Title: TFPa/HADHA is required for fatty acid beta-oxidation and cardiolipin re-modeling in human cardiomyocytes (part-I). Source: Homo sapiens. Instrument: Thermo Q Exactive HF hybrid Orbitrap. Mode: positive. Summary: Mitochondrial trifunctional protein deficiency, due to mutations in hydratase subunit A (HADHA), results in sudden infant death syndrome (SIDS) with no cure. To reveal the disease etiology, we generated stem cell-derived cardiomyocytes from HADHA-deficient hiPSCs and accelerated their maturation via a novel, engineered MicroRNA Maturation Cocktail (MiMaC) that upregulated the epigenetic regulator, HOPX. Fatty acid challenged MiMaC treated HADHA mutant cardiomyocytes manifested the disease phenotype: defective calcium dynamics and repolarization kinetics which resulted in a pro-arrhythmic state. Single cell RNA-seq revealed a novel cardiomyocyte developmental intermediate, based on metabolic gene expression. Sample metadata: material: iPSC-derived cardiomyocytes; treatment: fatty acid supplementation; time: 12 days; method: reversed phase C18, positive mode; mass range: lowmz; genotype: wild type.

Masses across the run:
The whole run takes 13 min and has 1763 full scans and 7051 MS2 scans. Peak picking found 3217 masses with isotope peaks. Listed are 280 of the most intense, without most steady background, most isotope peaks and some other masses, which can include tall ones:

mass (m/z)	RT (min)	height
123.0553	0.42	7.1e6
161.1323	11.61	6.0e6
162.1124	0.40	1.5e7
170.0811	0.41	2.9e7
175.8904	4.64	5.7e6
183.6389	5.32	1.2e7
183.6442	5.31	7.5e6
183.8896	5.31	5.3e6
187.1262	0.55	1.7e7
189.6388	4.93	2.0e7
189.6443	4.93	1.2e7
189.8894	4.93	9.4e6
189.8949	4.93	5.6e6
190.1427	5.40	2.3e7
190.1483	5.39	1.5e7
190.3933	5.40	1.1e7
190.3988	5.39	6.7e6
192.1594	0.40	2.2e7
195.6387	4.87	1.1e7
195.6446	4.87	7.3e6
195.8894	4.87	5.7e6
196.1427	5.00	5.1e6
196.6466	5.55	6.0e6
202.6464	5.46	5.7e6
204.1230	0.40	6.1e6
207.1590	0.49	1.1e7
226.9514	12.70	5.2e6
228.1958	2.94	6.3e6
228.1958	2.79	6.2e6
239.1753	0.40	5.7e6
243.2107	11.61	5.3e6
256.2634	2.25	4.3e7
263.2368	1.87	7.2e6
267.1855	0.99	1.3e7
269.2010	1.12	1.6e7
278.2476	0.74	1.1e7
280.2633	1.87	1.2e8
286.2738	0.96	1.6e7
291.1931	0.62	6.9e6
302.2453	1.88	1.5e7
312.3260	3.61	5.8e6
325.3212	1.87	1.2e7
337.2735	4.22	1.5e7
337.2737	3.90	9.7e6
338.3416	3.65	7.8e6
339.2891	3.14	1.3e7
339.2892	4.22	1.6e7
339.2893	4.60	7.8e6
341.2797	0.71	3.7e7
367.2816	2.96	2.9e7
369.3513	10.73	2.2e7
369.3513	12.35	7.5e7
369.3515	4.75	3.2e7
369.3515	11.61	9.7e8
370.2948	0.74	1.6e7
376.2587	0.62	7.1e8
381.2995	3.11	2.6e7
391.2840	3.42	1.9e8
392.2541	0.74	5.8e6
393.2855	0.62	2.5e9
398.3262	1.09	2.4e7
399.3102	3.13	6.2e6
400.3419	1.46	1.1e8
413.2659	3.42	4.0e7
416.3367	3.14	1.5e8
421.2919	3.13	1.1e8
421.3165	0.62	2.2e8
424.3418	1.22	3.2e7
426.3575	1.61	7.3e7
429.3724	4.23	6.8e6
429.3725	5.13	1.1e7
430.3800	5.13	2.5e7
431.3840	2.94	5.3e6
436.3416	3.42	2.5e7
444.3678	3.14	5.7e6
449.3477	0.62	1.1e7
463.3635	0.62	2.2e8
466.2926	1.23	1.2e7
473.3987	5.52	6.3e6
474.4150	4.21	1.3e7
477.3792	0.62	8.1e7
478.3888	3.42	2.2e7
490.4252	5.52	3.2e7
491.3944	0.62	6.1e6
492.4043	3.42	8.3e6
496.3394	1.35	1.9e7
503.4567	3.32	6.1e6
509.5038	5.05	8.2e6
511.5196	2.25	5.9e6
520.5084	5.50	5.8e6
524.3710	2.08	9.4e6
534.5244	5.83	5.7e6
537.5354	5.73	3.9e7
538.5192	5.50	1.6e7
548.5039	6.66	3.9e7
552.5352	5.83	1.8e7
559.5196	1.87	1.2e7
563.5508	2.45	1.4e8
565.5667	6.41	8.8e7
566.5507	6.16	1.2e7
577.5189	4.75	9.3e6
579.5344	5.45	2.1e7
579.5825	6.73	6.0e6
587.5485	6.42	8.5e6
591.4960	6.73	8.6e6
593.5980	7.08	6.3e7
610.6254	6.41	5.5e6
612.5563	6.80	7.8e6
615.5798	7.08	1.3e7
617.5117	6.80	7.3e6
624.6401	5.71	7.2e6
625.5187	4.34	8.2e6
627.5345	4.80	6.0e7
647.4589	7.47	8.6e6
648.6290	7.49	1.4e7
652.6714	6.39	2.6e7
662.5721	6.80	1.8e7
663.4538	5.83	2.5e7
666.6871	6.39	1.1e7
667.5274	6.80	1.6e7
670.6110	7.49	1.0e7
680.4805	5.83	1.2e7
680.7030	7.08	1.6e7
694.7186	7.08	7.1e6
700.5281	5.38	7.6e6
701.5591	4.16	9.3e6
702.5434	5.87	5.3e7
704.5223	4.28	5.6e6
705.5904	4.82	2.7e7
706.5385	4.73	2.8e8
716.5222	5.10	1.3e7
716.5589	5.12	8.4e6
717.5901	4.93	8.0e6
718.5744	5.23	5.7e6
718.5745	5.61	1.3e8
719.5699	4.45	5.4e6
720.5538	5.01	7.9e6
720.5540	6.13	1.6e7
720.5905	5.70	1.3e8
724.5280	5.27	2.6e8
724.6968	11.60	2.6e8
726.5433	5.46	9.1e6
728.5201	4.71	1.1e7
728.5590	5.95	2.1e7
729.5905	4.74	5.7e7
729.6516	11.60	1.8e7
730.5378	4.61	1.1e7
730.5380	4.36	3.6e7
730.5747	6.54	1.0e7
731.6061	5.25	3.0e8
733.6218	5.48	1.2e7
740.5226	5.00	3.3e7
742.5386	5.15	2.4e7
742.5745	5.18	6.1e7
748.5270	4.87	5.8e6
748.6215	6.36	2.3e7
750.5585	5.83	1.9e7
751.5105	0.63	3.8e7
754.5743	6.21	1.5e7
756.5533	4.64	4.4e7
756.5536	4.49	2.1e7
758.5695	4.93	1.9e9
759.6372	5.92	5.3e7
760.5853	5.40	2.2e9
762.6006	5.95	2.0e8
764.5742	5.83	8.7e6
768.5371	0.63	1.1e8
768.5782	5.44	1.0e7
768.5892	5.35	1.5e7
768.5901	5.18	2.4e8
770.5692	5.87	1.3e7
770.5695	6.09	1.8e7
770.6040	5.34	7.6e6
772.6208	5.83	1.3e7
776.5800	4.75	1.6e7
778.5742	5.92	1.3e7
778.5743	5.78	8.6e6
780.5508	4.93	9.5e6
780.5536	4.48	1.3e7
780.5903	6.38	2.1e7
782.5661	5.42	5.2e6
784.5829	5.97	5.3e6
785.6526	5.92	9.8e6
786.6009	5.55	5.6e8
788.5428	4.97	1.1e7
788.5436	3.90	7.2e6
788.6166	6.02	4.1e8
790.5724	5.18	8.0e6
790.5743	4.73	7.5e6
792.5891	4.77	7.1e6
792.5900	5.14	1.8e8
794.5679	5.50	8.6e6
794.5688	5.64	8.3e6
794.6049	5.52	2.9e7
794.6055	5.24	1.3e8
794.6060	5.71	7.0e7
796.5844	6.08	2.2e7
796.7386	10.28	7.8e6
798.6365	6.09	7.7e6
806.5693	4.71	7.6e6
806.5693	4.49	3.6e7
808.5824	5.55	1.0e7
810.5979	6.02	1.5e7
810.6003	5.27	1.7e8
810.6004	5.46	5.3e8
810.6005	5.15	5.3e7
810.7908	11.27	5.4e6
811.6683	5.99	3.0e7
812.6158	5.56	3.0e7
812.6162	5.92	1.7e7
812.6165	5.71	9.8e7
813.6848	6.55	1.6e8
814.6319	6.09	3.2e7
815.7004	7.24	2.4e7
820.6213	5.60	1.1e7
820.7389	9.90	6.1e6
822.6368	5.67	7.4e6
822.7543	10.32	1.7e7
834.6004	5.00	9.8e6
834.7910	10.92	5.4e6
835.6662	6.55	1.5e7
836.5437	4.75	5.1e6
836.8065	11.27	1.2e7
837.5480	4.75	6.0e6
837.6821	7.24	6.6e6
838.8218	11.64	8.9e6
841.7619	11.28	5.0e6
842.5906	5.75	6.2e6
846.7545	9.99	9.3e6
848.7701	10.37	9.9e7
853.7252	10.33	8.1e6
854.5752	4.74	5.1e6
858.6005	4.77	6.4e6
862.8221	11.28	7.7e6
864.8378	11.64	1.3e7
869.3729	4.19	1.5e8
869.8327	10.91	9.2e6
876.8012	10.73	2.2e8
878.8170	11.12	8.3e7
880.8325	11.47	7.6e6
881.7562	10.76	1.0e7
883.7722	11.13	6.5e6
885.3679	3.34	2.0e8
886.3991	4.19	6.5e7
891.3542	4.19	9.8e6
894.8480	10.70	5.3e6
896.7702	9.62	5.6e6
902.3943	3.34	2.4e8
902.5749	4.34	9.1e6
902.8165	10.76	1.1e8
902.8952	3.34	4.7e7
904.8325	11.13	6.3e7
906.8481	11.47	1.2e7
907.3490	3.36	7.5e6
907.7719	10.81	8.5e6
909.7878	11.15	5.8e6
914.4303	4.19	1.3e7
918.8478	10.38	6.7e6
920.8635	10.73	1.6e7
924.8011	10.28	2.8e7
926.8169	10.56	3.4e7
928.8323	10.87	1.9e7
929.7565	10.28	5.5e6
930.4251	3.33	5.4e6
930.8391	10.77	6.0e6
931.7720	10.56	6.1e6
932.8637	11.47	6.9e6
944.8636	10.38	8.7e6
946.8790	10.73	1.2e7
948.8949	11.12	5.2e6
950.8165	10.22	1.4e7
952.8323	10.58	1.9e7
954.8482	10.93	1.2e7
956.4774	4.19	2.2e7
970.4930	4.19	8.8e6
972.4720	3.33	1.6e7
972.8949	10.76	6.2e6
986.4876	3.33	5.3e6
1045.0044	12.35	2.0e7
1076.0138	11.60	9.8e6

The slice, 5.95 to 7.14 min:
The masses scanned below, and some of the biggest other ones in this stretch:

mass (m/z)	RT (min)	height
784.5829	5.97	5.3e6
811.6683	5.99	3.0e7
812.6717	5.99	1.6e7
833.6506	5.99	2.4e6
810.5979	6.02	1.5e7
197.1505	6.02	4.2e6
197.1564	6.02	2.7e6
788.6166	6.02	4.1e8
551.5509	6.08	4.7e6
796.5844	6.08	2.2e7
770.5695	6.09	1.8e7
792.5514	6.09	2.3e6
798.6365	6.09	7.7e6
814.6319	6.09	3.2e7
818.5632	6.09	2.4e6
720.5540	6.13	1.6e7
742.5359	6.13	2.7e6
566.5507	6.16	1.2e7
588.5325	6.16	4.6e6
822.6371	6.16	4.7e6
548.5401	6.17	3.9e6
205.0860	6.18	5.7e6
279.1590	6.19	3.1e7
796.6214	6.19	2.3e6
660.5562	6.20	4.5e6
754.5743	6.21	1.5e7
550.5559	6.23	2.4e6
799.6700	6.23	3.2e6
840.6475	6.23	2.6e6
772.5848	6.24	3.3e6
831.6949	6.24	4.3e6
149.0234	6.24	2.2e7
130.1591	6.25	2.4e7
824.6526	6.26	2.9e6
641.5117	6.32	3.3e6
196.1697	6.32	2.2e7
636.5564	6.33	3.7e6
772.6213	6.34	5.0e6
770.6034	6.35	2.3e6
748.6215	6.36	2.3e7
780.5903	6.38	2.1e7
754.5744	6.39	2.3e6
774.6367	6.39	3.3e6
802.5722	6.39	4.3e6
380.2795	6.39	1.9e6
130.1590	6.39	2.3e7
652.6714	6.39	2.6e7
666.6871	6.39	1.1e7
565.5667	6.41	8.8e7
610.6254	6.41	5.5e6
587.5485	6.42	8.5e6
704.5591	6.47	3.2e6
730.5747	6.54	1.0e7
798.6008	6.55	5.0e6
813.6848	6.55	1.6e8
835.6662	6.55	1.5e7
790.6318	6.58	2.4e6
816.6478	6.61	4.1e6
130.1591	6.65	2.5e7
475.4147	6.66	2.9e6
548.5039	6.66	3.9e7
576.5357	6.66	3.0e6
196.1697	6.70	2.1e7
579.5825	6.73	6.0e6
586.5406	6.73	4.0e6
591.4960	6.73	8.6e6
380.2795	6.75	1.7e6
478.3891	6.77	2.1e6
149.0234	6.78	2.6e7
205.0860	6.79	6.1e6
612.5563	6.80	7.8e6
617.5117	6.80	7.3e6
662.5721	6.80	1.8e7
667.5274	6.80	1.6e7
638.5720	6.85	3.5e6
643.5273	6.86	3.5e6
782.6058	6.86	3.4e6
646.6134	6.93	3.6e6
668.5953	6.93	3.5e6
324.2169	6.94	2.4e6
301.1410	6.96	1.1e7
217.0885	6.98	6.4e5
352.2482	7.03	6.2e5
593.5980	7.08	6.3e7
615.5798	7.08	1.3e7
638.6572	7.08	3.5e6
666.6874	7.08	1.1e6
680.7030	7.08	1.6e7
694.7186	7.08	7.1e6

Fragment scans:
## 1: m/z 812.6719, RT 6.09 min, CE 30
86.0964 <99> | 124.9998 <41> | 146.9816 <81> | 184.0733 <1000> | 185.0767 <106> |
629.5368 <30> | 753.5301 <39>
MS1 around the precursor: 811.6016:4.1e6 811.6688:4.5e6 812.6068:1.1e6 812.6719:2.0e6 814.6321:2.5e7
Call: [M+H]+ of SM 42:3;O2, C47H91N2O6P. What was isolated is the M+1 isotope of that ion.

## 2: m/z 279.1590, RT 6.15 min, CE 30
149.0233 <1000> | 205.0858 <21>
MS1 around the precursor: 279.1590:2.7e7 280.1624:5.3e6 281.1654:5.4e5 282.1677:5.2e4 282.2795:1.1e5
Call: Tentatively Dibutyl phthalate, CCCCOC(=O)c1ccccc1C(=O)OCCCC or a related isomer (C16H22O4, [M+H]+). Class: Benzene and substituted derivatives.
Peak formulas, by exact mass:
- m/z 149.0233 C8H5O3+
Structure candidates for C16H22O4 [M+H]+, most likely first:
- Dibutyl phthalate, CCCCOC(=O)c1ccccc1C(=O)OCCCC, p=0.44
- Diisobutyl phthalate, CC(C)COC(=O)c1ccccc1C(=O)OCC(C)C, p=0.07
- Octyl hydrogen phthalate, CCCCCCCCOC(=O)c1ccccc1C(=O)O, p=0.05
- not listed, p=0.44

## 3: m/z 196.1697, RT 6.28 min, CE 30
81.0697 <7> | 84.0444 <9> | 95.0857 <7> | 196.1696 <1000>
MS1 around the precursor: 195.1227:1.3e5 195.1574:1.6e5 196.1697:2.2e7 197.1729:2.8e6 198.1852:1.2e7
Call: Composition C12H22NO+; not identified further.
Peak formulas, by exact mass:
- m/z 81.0697 C6H9+
- m/z 84.0444 C4H6NO+
- m/z 95.0857 C7H11+
- m/z 196.1696 precursor

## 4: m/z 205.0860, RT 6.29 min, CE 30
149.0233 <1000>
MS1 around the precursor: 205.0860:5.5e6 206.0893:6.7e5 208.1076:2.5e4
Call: Composition C12H13O3+; not identified further.
Peak formulas, by exact mass:
- m/z 149.0233 C8H5O3+

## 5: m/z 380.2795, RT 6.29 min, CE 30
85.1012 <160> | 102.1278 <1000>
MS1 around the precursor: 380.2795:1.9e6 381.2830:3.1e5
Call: Composition C22H38NO4+; not identified further.
Peak formulas, by exact mass:
- m/z 85.1012 C6H13+
- m/z 102.1278 C6H16N+

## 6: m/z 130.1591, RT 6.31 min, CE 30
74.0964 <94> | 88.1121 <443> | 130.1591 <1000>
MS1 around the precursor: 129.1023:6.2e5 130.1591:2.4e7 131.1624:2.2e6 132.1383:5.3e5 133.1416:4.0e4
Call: Composition C8H20N+; not identified further.
Peak formulas, by exact mass:
- m/z 74.0964 C4H12N+
- m/z 88.1121 C5H14N+
- m/z 130.1591 precursor

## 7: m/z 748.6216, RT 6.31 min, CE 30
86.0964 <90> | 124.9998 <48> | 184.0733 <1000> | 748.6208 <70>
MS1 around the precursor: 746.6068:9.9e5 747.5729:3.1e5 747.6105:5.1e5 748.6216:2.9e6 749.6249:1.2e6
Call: [M+H]+ of PC O-34:0, C42H86NO7P.
Peak formulas, by exact mass:
- m/z 86.0964 C5H12N+
- m/z 124.9998 C2H6O4P+
- m/z 184.0733 C5H15NO4P+
- m/z 748.6208 precursor

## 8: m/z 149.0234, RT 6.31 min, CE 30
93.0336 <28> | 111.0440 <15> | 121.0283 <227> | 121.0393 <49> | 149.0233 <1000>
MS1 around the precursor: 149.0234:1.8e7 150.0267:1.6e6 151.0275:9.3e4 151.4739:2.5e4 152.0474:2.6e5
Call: Composition C8H5O3+; not identified further.
Peak formulas, by exact mass:
- m/z 93.0336 C6H5O+
- m/z 121.0283 C7H5O2+
- m/z 149.0233 precursor

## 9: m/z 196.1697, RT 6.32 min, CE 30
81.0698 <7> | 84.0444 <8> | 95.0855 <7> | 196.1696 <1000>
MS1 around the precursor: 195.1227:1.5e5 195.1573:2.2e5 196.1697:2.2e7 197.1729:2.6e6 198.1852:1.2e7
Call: Composition C12H22NO+; not identified further.
Peak formulas, by exact mass:
- m/z 81.0698 C6H9+
- m/z 84.0444 C4H6NO+
- m/z 95.0855 C7H11+
- m/z 196.1696 precursor

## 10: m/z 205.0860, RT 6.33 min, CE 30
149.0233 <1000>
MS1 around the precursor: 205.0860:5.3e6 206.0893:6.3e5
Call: Composition C12H13O3+; not identified further.
Peak formulas, by exact mass:
- m/z 149.0233 C8H5O3+

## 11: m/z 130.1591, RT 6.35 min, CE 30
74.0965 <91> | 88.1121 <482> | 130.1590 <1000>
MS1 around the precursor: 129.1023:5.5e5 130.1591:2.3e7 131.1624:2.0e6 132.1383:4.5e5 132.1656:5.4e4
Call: Composition C8H20N+; not identified further.
Peak formulas, by exact mass:
- m/z 74.0965 C4H12N+
- m/z 88.1121 C5H14N+
- m/z 130.1590 precursor

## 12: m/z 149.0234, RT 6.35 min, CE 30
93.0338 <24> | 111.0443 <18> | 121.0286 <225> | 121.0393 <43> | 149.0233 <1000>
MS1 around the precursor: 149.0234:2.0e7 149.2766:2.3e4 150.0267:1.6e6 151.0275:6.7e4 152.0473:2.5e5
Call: Composition C8H5O3+; not identified further.
Peak formulas, by exact mass:
- m/z 93.0338 C6H5O+
- m/z 121.0286 C7H5O2+
- m/z 149.0233 precursor

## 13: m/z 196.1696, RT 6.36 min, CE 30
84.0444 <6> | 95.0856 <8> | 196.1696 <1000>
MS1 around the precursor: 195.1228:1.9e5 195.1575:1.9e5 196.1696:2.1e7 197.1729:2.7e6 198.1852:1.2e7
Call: Composition C12H22NO+; not identified further.
Peak formulas, by exact mass:
- m/z 84.0444 C4H6NO+
- m/z 95.0856 C7H11+
- m/z 196.1696 precursor

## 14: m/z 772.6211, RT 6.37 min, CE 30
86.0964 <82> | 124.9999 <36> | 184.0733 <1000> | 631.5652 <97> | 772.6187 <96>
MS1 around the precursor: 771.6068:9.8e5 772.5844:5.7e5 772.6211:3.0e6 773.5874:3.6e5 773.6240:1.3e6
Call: ether phosphatidylcholine; PC O-36:2; C44H86NO7P; [M+H]+.
Peak formulas, by exact mass:
- m/z 86.0964 C5H12N+
- m/z 184.0733 C5H15NO4P+
- m/z 631.5652 C41H75O4+
- m/z 772.6187 precursor

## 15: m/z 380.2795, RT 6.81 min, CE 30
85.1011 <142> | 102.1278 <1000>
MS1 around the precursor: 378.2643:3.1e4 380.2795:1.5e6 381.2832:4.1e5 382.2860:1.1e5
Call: Composition C22H38NO4+; not identified further.
Peak formulas, by exact mass:
- m/z 85.1011 C6H13+
- m/z 102.1278 C6H16N+

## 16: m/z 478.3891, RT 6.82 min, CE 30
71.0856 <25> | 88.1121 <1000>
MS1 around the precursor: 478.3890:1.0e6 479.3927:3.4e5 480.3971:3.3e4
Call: Composition C29H52NO4+; not identified further.
Peak formulas, by exact mass:
- m/z 88.1121 C5H14N+

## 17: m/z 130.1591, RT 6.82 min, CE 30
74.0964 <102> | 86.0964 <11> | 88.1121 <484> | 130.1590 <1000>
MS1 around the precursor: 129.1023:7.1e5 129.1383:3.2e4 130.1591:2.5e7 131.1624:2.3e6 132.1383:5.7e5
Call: Composition C8H20N+; not identified further.
Peak formulas, by exact mass:
- m/z 74.0964 C4H12N+
- m/z 88.1121 C5H14N+
- m/z 130.1590 precursor

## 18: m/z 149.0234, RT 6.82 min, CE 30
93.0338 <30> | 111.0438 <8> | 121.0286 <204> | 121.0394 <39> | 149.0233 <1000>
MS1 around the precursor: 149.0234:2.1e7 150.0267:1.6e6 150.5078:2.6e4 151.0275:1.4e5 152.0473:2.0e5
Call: Composition C8H5O3+; not identified further.
Peak formulas, by exact mass:
- m/z 93.0338 C6H5O+
- m/z 121.0286 C7H5O2+
- m/z 149.0233 precursor

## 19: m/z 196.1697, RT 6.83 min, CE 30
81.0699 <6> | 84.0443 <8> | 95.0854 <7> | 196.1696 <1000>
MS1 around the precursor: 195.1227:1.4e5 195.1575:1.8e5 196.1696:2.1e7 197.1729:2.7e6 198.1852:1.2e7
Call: Composition C12H22NO+; not identified further.
Peak formulas, by exact mass:
- m/z 81.0699 C6H9+
- m/z 84.0443 C4H6NO+
- m/z 95.0854 C7H11+
- m/z 196.1696 precursor

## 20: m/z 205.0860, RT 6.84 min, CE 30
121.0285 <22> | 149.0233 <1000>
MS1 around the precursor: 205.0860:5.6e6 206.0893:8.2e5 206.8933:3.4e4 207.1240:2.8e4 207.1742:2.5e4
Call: Composition C12H13O3+; not identified further.
Peak formulas, by exact mass:
- m/z 149.0233 C8H5O3+

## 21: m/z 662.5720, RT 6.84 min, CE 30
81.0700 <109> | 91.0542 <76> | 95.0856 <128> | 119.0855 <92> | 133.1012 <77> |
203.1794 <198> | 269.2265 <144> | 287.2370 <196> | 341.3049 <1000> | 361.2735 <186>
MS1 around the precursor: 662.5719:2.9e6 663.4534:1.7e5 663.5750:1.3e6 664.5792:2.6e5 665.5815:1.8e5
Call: [M+NH4]+ of DG 18:0_20:4, C41H72O5 (rule-based lipid annotation). Double-bond positions are not determined.
Peak formulas, by exact mass:
- m/z 81.0700 C6H9+
- m/z 91.0542 C7H7+
- m/z 95.0856 C7H11+
- m/z 119.0855 C9H11+
- m/z 133.1012 C10H13+
- m/z 203.1794 C15H23+
- m/z 269.2265 C20H29+
- m/z 287.2370 C20H31O+
- m/z 341.3049 C21H41O3+
- m/z 361.2735 C23H37O3+

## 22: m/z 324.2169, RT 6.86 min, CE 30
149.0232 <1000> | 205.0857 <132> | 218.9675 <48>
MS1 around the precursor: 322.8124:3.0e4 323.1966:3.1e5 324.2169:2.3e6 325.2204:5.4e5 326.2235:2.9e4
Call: Composition C18H30NO4+; not identified further.
Peak formulas, by exact mass:
- m/z 149.0232 C8H5O3+

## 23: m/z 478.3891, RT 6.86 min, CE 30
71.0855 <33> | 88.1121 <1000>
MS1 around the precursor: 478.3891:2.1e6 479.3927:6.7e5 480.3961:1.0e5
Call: Ion formula probably C29H52NO4+.
Peak formulas, by exact mass:
- m/z 88.1121 C5H14N+

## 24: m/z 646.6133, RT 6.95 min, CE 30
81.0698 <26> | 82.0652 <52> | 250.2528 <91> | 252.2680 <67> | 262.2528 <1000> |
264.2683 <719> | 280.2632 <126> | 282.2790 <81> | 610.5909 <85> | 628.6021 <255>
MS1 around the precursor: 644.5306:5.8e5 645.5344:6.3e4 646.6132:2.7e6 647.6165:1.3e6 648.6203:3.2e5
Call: Fragments are those of a ceramide. Mass fits Cer 42:3;O2, C42H79NO3, as [M+H]+.
Peak formulas, by exact mass:
- m/z 82.0652 C5H8N+
- m/z 250.2528 C17H32N+
- m/z 252.2680 C17H34N+
- m/z 262.2528 C18H32N+
- m/z 264.2683 C18H34N+
- m/z 280.2632 C18H34NO+
- m/z 282.2790 C18H36NO+
- m/z 610.5909 C42H76NO+
- m/z 628.6021 C42H78NO2+

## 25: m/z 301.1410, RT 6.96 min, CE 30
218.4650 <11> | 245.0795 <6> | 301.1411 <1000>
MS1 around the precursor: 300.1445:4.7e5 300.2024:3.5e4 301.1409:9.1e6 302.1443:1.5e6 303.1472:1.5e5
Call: Composition C16H22NaO4+; not identified further. Another ion of the same compound would help confirm this.

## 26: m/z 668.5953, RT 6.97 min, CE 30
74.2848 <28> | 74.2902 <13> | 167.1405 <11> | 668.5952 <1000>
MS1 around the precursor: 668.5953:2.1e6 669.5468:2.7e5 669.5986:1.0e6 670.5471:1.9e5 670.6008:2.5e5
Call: Appears at about the same time as scan 24, and together they fit one molecule, C42H79NO3, as [M+H]+ there and [M+Na]+ here. The ion is then C42H79NNaO3+.

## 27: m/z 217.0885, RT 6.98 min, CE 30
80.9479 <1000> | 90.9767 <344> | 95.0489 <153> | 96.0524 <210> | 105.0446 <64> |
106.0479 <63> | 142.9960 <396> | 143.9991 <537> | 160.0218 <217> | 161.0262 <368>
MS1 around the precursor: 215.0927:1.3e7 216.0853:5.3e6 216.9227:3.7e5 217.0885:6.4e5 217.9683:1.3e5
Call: Neutral losses: C4H8 to 161.0262. Low-mass fragments fit 95.0489 C6H7O+.

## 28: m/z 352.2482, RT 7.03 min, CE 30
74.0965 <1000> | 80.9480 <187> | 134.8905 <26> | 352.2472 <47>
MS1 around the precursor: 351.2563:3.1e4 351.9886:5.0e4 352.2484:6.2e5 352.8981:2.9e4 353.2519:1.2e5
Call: Ion formula probably C20H34NO4+.
Peak formulas, by exact mass:
- m/z 74.0965 C4H12N+
- m/z 352.2472 precursor

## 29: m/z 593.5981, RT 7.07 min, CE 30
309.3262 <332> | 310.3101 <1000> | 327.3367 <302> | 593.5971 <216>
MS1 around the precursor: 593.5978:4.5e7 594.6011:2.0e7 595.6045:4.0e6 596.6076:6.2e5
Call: [M+H]+ of C38H76N2O2; probably CCCCCCCCCCCCCCCCCC(=O)NCCNC(=O)CCCCCCCCCCCCCCCCC or a near isomer.
Peak formulas, by exact mass:
- m/z 309.3262 C20H41N2+
- m/z 310.3101 C20H40NO+
- m/z 327.3367 C20H43N2O+
- m/z 593.5971 precursor

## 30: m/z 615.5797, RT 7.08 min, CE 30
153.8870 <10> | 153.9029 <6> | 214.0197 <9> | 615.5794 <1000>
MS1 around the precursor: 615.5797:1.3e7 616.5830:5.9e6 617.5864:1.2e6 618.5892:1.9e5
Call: Comes out with scan 29, and together they fit one molecule, C38H76N2O2, as [M+H]+ there and [M+Na]+ here. That would make the ion C38H76N2NaO2+.

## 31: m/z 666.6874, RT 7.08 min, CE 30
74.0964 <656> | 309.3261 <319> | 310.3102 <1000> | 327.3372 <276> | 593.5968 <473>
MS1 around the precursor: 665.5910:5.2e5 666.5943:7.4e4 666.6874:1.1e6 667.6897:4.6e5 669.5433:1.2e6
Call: Ranked ion formulas (unconfirmed): C42H88N3O2+ 0.60. If C42H88N3O2+: assigned ions: 593.5968 C38H77N2O2+, 327.3372 C20H43N2O+, 310.3102 C20H40NO+, 309.3261 C20H41N2+, 74.0964 C4H12N+.

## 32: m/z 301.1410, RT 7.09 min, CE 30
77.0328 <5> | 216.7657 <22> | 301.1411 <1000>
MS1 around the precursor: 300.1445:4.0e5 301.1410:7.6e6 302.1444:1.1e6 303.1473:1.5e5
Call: Composition C16H22NaO4+; not identified further. Another ion of the same compound would help confirm this.

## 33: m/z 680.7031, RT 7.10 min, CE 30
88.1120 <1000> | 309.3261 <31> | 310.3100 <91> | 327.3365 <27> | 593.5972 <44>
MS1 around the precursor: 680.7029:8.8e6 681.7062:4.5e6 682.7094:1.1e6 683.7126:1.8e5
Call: Ranked ion formulas (unconfirmed): C43H90N3O2+ 0.63. If C43H90N3O2+: fragment formulas: 593.5972 C38H77N2O2+, 310.3100 C20H40NO+, 88.1120 C5H14N+.

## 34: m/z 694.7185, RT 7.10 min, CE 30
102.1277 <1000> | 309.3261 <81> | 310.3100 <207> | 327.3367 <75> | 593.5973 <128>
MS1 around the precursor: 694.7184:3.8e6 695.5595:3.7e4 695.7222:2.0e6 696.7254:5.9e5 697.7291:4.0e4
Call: Ranked ion formulas (unconfirmed): C44H92N3O2+ 0.74. If C44H92N3O2+: assigned product ions: 593.5973 C38H77N2O2+, 327.3367 C20H43N2O+, 310.3100 C20H40NO+, 309.3261 C20H41N2+, 102.1277 C6H16N+.

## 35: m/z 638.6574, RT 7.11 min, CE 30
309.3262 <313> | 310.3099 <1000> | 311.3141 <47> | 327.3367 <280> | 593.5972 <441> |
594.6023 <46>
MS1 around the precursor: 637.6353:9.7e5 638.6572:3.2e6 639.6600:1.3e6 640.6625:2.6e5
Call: Ranked ion formulas (unconfirmed): C40H84N3O2+ 0.15.

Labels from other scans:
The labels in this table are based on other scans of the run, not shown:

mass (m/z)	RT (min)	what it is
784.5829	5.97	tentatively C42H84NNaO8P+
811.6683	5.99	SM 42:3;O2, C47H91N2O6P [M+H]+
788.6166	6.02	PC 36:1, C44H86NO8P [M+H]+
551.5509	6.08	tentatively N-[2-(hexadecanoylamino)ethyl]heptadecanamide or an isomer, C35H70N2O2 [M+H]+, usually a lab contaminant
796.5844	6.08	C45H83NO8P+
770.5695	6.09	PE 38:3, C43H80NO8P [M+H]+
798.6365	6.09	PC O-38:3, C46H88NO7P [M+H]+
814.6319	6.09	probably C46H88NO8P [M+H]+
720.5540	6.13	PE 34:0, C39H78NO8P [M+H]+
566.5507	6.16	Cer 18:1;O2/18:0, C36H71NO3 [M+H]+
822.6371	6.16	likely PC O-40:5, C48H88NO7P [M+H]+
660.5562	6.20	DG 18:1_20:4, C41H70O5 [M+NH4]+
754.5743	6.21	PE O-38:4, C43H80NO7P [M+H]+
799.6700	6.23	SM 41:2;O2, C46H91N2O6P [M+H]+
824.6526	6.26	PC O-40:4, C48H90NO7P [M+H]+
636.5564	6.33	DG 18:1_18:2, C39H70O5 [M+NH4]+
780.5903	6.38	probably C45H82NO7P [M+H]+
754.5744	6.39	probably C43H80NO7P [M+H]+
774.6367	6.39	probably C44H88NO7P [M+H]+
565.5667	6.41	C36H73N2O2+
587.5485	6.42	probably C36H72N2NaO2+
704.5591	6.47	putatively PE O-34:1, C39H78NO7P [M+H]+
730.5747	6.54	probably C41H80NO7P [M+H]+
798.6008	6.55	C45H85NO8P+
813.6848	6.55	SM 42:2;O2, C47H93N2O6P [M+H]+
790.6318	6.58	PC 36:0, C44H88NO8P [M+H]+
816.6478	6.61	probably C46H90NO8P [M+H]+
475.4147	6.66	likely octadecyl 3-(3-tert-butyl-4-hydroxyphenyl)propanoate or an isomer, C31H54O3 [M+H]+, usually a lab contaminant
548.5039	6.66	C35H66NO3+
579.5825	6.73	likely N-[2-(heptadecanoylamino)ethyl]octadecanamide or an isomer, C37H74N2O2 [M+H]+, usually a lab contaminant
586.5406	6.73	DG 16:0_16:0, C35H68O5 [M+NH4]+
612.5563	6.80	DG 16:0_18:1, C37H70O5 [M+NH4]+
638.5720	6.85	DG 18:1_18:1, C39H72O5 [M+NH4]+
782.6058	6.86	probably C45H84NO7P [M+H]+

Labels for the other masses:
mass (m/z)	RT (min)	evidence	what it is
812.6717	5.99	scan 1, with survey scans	probably an isotope peak of 811.6683
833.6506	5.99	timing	probably [M+Na]+ of the molecule that gives 811.6683 (SM 42:3;O2)
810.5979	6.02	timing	probably [M+Na]+ of the molecule that gives 788.6166 (PC 36:1)
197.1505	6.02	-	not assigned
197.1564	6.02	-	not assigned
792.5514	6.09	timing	probably [M+Na]+ of the molecule that gives 770.5695 (PE 38:3)
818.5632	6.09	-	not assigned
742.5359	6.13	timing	probably [M+Na]+ of the molecule that gives 720.5540 (PE 34:0)
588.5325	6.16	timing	probably [M+Na]+ of the molecule that gives 566.5507 (Cer 18:1;O2/18:0)
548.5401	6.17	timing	probably [M+H-H2O]+ of the molecule that gives 566.5507 (Cer 18:1;O2/18:0)
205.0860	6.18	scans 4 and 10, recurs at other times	C12H13O3+ (perhaps background, or a peak's tail)
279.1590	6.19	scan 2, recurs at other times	tentatively Dibutyl phthalate or an isomer, C16H22O4 [M+H]+, usually a lab contaminant (perhaps background, or a peak's tail)
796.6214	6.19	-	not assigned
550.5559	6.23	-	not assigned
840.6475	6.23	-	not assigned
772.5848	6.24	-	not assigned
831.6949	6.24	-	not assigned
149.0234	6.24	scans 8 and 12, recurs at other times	C8H5O3+ (perhaps background, or a peak's tail)
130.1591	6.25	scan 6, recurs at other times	C8H20N+ (perhaps background, or a peak's tail)
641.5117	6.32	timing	probably [M+Na]+ of the molecule that gives 636.5564 (DG 18:1_18:2)
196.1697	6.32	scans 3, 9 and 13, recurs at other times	C12H22NO+ (perhaps background, or a peak's tail)
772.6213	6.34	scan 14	PC O-36:2, C44H86NO7P [M+H]+
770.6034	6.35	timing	probably [M+Na]+ of the molecule that gives 748.6215 (PC O-34:0)
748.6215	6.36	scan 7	PC O-34:0, C42H86NO7P [M+H]+
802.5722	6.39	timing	probably [M+Na]+ of the molecule that gives 780.5903 (C45H82NO7P)
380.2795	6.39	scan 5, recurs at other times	C22H38NO4+ (perhaps background, or a peak's tail)
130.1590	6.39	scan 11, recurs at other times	C8H20N+ (perhaps background, or a peak's tail)
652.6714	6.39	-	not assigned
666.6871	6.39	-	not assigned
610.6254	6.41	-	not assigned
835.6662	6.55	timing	probably [M+Na]+ of the molecule that gives 813.6848 (SM 42:2;O2)
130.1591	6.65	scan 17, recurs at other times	C8H20N+ (perhaps background, or a peak's tail)
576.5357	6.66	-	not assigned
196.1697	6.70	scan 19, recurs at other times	C12H22NO+ (perhaps background, or a peak's tail)
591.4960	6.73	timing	probably [M+Na]+ of the molecule that gives 586.5406 (DG 16:0_16:0)
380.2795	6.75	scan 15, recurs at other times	C22H38NO4+ (perhaps background, or a peak's tail)
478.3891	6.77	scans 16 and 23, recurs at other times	C29H52NO4+ (perhaps background, or a peak's tail)
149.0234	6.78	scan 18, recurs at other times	C8H5O3+ (perhaps background, or a peak's tail)
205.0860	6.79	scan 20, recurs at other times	C12H13O3+ (perhaps background, or a peak's tail)
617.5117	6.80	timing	probably [M+Na]+ of the molecule that gives 612.5563 (DG 16:0_18:1)
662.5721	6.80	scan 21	DG 18:0_20:4, C41H72O5 [M+NH4]+
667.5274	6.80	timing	probably [M+Na]+ of the molecule that gives 662.5721 (DG 18:0_20:4)
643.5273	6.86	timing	probably [M+Na]+ of the molecule that gives 638.5720 (DG 18:1_18:1)
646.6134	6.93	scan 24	Cer 42:3;O2, C42H79NO3 [M+H]+
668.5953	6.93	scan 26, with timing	probably [M+Na]+ of the molecule that gives 646.6134 (Cer 42:3;O2)
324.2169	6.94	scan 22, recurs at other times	C18H30NO4+ (perhaps background, or a peak's tail)
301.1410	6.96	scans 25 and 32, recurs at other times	probably C16H22NaO4+ (perhaps background, or a peak's tail)
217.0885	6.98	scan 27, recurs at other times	not assigned (perhaps background, or a peak's tail)
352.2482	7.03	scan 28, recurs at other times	tentatively C20H34NO4+ (perhaps background, or a peak's tail)
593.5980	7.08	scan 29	likely CCCCCCCCCCCCCCCCCC(=O)NCCNC(=O)CCCCCCCCCCCCCCCCC or an isomer, C38H76N2O2 [M+H]+, usually a lab contaminant
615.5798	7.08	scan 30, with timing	probably [M+Na]+ of the molecule that gives 593.5980 (C38H76N2O2), usually a lab contaminant
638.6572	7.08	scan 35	not assigned
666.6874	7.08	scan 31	not assigned
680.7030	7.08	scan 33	not assigned
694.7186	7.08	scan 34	not assigned

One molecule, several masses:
- At 5.99 min, 2 masses probably come from one molecule, SM 42:3;O2 (C47H91N2O6P): 811.6683 [M+H]+ and 833.6506 [M+Na]+.
- At 6.02 min, 2 masses probably come from one molecule, PC 36:1 (C44H86NO8P): 788.6166 [M+H]+ and 810.5979 [M+Na]+.
- At 6.09 min, 2 masses probably come from one molecule, PE 38:3 (C43H80NO8P): 770.5695 [M+H]+ and 792.5514 [M+Na]+.
- At 6.13 min, 2 masses probably come from one molecule, PE 34:0 (C39H78NO8P): 720.5540 [M+H]+ and 742.5359 [M+Na]+.
- At 6.16 min, 3 masses probably come from one molecule, Cer 18:1;O2/18:0 (C36H71NO3): 566.5507 [M+H]+, 588.5325 [M+Na]+ and 548.5401 [M+H-H2O]+.
- At 6.33 min, 2 masses probably come from one molecule, DG 18:1_18:2 (C39H70O5): 636.5564 [M+NH4]+ and 641.5117 [M+Na]+.
- At 6.36 min, 2 masses probably come from one molecule, PC O-34:0 (C42H86NO7P): 748.6215 [M+H]+ and 770.6034 [M+Na]+.
- At 6.38 min, 2 masses probably come from one molecule, C45H82NO7P: 780.5903 [M+H]+ and 802.5722 [M+Na]+.
- At 6.55 min, 2 masses probably come from one molecule, SM 42:2;O2 (C47H93N2O6P): 813.6848 [M+H]+ and 835.6662 [M+Na]+.
- At 6.73 min, 2 masses probably come from one molecule, DG 16:0_16:0 (C35H68O5): 586.5406 [M+NH4]+ and 591.4960 [M+Na]+.
- At 6.80 min, 2 masses probably come from one molecule, DG 18:0_20:4 (C41H72O5): 662.5721 [M+NH4]+ and 667.5274 [M+Na]+.
- At 6.80 min, 2 masses probably come from one molecule, DG 16:0_18:1 (C37H70O5): 612.5563 [M+NH4]+ and 617.5117 [M+Na]+.
- At 6.85 min, 2 masses probably come from one molecule, DG 18:1_18:1 (C39H72O5): 638.5720 [M+NH4]+ and 643.5273 [M+Na]+.
- At 6.93 min, 2 masses probably come from one molecule, Cer 42:3;O2 (C42H79NO3): 646.6134 [M+H]+ and 668.5953 [M+Na]+.
- At 7.08 min, 2 masses probably come from one molecule, likely CCCCCCCCCCCCCCCCCC(=O)NCCNC(=O)CCCCCCCCCCCCCCCCC or an isomer (C38H76N2O2), usually a lab contaminant: 593.5980 [M+H]+ and 615.5798 [M+Na]+.